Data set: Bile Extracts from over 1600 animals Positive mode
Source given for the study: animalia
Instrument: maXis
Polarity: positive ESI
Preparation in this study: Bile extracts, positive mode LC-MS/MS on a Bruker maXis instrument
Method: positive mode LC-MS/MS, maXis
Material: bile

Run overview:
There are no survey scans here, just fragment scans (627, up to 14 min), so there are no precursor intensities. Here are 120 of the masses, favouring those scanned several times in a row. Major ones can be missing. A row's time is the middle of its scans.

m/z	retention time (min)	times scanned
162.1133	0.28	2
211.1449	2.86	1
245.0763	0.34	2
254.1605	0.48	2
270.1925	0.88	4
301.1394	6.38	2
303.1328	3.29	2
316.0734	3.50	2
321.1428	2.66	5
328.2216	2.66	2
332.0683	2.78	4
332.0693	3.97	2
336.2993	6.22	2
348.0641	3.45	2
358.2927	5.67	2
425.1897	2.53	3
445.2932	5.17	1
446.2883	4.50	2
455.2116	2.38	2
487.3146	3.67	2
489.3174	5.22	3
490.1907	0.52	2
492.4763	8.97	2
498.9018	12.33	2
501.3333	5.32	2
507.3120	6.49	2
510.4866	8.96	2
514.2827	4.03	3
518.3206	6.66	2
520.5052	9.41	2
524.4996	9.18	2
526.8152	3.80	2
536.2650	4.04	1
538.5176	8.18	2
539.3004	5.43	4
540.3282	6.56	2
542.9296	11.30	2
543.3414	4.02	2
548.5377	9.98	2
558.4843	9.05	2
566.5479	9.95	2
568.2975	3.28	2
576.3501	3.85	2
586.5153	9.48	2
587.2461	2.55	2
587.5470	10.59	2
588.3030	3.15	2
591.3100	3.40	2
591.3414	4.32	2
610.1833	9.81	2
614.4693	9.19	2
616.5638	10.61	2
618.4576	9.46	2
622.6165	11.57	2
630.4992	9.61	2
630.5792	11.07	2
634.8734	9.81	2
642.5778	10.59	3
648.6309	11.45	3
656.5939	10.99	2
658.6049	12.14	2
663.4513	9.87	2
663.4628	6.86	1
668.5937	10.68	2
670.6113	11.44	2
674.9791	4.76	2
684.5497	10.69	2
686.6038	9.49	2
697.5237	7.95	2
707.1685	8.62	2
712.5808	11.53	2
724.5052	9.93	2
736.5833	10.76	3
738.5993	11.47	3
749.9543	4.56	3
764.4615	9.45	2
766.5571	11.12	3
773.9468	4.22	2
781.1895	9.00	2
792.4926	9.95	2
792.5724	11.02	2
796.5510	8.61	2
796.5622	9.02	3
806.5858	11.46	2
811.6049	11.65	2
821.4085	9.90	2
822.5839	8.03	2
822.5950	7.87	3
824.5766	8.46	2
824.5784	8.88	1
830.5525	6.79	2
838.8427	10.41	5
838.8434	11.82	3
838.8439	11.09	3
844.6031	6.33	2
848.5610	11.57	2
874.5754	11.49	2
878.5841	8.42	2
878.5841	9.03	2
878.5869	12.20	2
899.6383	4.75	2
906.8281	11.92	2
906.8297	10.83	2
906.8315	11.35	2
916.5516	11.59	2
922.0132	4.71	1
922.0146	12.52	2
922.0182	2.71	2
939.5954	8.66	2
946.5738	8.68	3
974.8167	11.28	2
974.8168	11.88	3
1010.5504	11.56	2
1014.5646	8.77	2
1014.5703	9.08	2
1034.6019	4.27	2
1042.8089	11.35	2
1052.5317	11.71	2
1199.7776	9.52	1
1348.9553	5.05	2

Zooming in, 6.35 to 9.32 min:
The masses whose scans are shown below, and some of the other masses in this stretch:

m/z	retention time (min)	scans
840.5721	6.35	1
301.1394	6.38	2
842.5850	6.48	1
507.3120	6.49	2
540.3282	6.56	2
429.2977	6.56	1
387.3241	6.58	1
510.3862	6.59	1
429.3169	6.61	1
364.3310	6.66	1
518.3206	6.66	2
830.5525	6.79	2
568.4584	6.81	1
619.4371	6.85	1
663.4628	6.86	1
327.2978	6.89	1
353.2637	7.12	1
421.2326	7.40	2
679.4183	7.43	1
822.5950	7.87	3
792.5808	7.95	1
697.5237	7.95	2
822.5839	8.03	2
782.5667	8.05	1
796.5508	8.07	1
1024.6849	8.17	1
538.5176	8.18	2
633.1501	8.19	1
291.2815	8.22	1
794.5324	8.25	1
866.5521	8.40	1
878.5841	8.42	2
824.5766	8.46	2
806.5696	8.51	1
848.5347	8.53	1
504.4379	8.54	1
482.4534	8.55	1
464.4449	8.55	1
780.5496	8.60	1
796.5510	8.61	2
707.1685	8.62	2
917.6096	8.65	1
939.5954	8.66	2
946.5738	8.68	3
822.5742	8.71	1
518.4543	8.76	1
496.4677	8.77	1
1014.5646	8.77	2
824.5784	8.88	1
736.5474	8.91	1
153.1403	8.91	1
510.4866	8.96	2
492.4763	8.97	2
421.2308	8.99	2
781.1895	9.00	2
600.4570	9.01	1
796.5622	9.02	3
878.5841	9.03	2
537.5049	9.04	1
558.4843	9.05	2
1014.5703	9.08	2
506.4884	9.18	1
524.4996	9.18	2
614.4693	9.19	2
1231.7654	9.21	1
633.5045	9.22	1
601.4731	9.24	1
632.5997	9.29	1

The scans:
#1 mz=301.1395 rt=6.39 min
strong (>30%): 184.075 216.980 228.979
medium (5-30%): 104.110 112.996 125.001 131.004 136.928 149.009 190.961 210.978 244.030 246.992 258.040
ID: Probably not a sample metabolite as such: calcium adduct ion, CaC10H26N2O4Na+. Estimated probability 0.57.

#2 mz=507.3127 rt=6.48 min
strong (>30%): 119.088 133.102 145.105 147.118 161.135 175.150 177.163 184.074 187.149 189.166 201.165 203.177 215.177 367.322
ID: Low-mass fragments fit 147.118 C11H15+. No formula scored well. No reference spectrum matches.

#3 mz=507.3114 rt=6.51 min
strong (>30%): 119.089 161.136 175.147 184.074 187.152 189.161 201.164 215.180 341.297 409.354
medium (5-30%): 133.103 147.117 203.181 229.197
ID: No formula scored well. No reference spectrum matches.

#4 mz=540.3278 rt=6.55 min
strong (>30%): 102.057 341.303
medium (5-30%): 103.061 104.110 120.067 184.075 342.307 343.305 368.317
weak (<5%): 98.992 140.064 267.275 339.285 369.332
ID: Ion C25H51NO9P+, likely [M+H]+ of C25H50NO9P; structure open. Estimated probability 0.93. Class: Glycerophospholipids.
Chance of each structure for C25H50NO9P [M+H]+: CCCCCCCCCCCCCCCCCC(=O)OCC(O)COP(=O)(O)OCC(N)C(=O)OC, p=0.10; CCCCCCCCCCCCCCCCCC(=O)OCC(O)COP(=O)(O)OCC(NC)C(=O)O, p=0.04; CCCCCCCCCCCCCCCCCC(=O)OCC(O)COP(=O)(O)OC(C)C(N)C(=O)O, p=0.04; other, p=0.82

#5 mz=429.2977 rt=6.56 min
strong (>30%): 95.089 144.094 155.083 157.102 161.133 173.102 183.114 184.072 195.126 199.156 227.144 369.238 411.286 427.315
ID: Precursor loses H2O to 411.286. No formula scored well. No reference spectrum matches.

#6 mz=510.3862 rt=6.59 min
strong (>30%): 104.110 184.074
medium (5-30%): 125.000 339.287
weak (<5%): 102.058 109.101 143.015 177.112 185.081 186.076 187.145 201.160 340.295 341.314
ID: Ion C26H57NO6P+, likely [M+H]+ of C26H56NO6P; structure open. Estimated probability 0.90. Class: Glycerophospholipids.

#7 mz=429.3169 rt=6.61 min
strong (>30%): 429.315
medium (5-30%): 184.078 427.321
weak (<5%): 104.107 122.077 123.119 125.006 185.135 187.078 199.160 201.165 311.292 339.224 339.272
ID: Low-mass fragments fit 123.119 C9H15+, 104.107 C5H14NO+. Possible markers: 104.107 (choline). No formula scored well. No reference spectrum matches.

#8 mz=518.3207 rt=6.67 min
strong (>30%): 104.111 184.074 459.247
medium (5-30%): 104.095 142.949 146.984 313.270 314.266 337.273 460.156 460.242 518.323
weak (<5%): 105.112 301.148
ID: Composition C24H50NNaO7P+; not identified further. Estimated probability 1.00. Class: Glycerophospholipids.

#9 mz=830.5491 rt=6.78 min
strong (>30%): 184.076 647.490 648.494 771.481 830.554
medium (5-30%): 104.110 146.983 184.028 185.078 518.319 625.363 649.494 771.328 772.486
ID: Precursor loses C3H9N to 771.481. Tentative composition C42H82NNaO11P+. Estimated probability 0.81.

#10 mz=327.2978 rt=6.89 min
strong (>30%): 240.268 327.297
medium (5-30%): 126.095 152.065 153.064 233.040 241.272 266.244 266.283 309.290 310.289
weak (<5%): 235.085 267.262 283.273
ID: Precursor loses H2O to 309.290. Formula candidates: C19H39N2O2+, score 0.71. Top candidate: [M+H]+ of C19H38N2O2. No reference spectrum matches.

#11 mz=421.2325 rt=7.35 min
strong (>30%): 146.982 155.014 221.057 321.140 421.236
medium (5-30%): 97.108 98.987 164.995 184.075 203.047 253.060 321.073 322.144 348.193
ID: [M+Na]+ of C18H39O7P; best candidate, uncertain: Tri(butoxyethyl)phosphate, CCCCOCCOP(=O)(OCCOCCCC)OCCOCCCC.

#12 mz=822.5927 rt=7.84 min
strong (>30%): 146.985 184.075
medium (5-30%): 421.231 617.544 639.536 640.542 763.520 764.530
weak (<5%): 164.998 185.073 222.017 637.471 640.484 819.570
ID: Precursor loses C3H9N to 763.520. Tentative composition C47H85NO8P+.

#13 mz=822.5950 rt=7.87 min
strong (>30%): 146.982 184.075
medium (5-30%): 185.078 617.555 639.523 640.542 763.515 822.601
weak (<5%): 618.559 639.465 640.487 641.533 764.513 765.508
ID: Ion C47H85NO8P+, likely [M+H]+ of C47H84NO8P; structure open. Estimated probability 0.84. Class: Glycerophospholipids.

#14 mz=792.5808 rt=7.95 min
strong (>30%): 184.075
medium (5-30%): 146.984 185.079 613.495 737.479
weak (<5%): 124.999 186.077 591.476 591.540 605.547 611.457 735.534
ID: Tentatively the lipid PC O-38:6 (C46H82NO7P, [M+H]+). This scan alone may not settle the call. Estimated probability 0.59.

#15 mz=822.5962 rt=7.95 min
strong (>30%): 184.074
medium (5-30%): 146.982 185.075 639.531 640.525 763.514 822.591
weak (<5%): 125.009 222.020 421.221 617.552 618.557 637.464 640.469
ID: Tentative composition C47H85NO8P+. This scan alone may not settle the call. Estimated probability 0.70.

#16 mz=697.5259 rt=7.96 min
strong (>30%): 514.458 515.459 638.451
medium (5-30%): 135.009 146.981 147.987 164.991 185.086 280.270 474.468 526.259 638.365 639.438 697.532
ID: Precursor loses C3H9N to 638.451. Tentative composition C37H75N2NaO6P+. Estimated probability 0.56.

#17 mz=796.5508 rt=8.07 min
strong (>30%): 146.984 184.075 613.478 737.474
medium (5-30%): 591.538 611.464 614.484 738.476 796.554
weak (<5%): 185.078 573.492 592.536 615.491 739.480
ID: Tentative composition C42H80NNaO9P+. Estimated probability 0.64.

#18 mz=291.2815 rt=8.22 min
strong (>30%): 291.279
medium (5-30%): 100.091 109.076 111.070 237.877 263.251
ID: Precursor loses C2H4 to 263.251. Tentative composition C19H35N2+. This scan alone may not settle the call. Estimated probability 0.70.

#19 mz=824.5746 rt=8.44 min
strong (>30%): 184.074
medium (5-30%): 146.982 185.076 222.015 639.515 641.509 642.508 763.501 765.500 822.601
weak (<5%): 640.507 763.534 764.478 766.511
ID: Tentative composition C46H83NO9P+. This scan alone may not settle the call. Estimated probability 0.71.

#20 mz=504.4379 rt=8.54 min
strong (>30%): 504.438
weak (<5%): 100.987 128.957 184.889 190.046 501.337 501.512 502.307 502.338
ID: Composition C30H59NNaO3+; not identified further. Another ion of the same compound would help confirm this.

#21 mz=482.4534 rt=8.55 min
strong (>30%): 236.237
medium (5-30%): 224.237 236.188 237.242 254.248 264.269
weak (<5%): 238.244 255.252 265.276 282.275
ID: Likely the lipid Cer 30:1;O2 (C30H59NO3, [M+H]+). Estimated probability 0.75.

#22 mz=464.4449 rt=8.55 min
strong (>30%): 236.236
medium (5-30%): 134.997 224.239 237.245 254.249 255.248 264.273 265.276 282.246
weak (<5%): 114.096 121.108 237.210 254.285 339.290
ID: Appears at about the same time as scan 21, and together they fit one molecule, C30H59NO3, as [M+H]+ there and [M+H-H2O]+ here. Tentatively the lipid Cer 30:1;O2 (C30H59NO3, [M+H-H2O]+). Estimated probability 0.56.

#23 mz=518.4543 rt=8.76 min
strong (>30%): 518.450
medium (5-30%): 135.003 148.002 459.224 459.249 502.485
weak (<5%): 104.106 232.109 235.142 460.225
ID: Tentative composition C31H61NNaO3+. Another ion of the same compound would help confirm this.

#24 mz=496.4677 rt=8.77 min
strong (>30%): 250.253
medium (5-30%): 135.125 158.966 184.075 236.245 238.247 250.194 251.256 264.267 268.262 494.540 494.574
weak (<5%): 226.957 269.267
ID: Likely the lipid Cer 31:1;O2 (C31H61NO3, [M+H]+). Estimated probability 0.76.

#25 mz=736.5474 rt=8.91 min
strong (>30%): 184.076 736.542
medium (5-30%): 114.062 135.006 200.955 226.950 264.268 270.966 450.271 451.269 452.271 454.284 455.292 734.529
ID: Tentatively the lipid PS O-33:0 (C39H78NO9P, [M+H]+).

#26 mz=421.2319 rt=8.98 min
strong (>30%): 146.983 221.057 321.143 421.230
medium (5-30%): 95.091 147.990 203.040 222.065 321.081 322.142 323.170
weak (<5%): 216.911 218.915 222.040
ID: [M+Na]+ of C18H39O7P; best candidate, uncertain: Tri(butoxyethyl)phosphate, CCCCOCCOP(=O)(OCCOCCCC)OCCOCCCC. Estimated probability 0.60. Class: Organic phosphoric acids and derivatives. This scan alone may not settle the call.
Chance of each structure for C18H39O7P [M+Na]+: Tri(butoxyethyl)phosphate, CCCCOCCOP(=O)(OCCOCCCC)OCCOCCCC, p=0.64; other, p=0.36

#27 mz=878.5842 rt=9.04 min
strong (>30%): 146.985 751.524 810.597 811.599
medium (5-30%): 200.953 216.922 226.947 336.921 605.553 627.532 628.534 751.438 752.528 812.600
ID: Tentative composition C47H86NNaO10P+. Another ion of the same compound would help confirm this. Estimated probability 0.74.

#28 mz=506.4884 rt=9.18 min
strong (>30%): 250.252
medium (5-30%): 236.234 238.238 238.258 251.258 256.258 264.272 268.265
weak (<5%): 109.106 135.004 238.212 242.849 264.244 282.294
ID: Tentatively the lipid Cer 33:1;O2 (C33H65NO3, [M+H-H2O]+). This scan alone may not settle the call. Estimated probability 0.52.

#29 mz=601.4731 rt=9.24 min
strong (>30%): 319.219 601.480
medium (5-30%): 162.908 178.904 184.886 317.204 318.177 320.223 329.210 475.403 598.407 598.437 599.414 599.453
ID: Tentative composition C38H63O5+. The selected precursor is its M+2 isotope peak.

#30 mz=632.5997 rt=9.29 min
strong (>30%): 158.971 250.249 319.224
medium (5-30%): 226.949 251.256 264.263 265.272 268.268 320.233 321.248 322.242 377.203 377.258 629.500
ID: Tentative composition C41H78NO3+. This scan alone may not settle the call.

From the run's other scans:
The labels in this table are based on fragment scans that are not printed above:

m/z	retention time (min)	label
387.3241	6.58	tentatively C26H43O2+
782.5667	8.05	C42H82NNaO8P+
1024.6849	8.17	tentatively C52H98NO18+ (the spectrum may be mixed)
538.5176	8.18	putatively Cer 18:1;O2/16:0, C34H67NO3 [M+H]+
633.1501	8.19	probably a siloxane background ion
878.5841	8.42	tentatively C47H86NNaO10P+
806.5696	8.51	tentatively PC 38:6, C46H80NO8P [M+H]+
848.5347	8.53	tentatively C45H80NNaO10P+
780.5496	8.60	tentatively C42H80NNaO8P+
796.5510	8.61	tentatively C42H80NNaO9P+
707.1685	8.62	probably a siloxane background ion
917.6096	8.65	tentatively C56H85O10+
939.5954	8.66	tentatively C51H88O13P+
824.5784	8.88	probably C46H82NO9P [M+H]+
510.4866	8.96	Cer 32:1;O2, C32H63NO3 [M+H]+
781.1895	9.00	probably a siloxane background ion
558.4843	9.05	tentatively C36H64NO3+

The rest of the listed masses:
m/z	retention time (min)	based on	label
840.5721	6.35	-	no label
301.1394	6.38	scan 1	probably a calcium adduct ion
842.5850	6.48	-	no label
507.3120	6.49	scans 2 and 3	no label
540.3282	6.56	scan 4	probably C25H50NO9P [M+H]+
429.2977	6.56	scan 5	no label
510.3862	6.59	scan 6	probably C26H56NO6P [M+H]+
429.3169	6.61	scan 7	no label
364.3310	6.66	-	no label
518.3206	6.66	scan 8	C24H50NNaO7P+
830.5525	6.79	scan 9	tentatively C42H82NNaO11P+
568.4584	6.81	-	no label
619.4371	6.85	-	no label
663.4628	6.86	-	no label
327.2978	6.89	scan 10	no label
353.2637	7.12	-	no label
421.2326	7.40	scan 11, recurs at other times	tentatively Tri(butoxyethyl)phosphate, C18H39O7P [M+Na]+, usually a lab contaminant (perhaps background, or a peak's tail)
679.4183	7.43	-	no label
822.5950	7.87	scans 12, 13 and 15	probably C47H84NO8P [M+H]+
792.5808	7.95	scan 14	tentatively PC O-38:6, C46H82NO7P [M+H]+
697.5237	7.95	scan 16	tentatively C37H75N2NaO6P+
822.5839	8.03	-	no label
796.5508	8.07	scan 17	tentatively C42H80NNaO9P+
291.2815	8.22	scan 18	tentatively C19H35N2+
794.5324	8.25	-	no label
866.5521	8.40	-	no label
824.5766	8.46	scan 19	tentatively C46H83NO9P+
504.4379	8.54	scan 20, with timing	probably [M+Na]+ of the molecule that gives 482.4534 (likely Cer 30:1;O2)
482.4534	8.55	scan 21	likely Cer 30:1;O2, C30H59NO3 [M+H]+
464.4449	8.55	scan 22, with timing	probably [M+H-H2O]+ of the molecule that gives 482.4534 (likely Cer 30:1;O2)
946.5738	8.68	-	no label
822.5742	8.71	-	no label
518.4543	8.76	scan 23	tentatively C31H61NNaO3+
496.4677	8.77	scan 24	likely Cer 31:1;O2, C31H61NO3 [M+H]+
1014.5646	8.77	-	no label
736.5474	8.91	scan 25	tentatively PS O-33:0, C39H78NO9P [M+H]+
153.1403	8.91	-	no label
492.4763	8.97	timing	probably [M+H-H2O]+ of the molecule that gives 510.4866 (Cer 32:1;O2)
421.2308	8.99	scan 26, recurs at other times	tentatively Tri(butoxyethyl)phosphate, C18H39O7P [M+Na]+, usually a lab contaminant (perhaps background, or a peak's tail)
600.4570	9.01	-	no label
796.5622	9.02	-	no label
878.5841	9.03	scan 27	tentatively C47H86NNaO10P+
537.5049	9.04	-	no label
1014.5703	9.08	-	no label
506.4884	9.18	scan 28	tentatively Cer 33:1;O2, C33H65NO3 [M+H-H2O]+
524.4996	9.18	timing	probably [M+H]+ of the molecule that gives 506.4884 (tentatively Cer 33:1;O2)
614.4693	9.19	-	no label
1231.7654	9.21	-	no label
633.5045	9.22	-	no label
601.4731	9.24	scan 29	perhaps an isotope peak of C38H63O5+
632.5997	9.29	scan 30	tentatively C41H78NO3+

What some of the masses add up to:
- At 8.55 min, 3 masses probably come from one molecule, likely Cer 30:1;O2 (C30H59NO3): 482.4534 [M+H]+, 504.4379 [M+Na]+ and 464.4449 [M+H-H2O]+.
- At 8.96 min, 2 masses probably come from one molecule, Cer 32:1;O2 (C32H63NO3): 510.4866 [M+H]+ and 492.4763 [M+H-H2O]+.
- At 9.18 min, 2 masses probably come from one molecule, tentatively Cer 33:1;O2 (C33H65NO3): 506.4884 [M+H-H2O]+ and 524.4996 [M+H]+.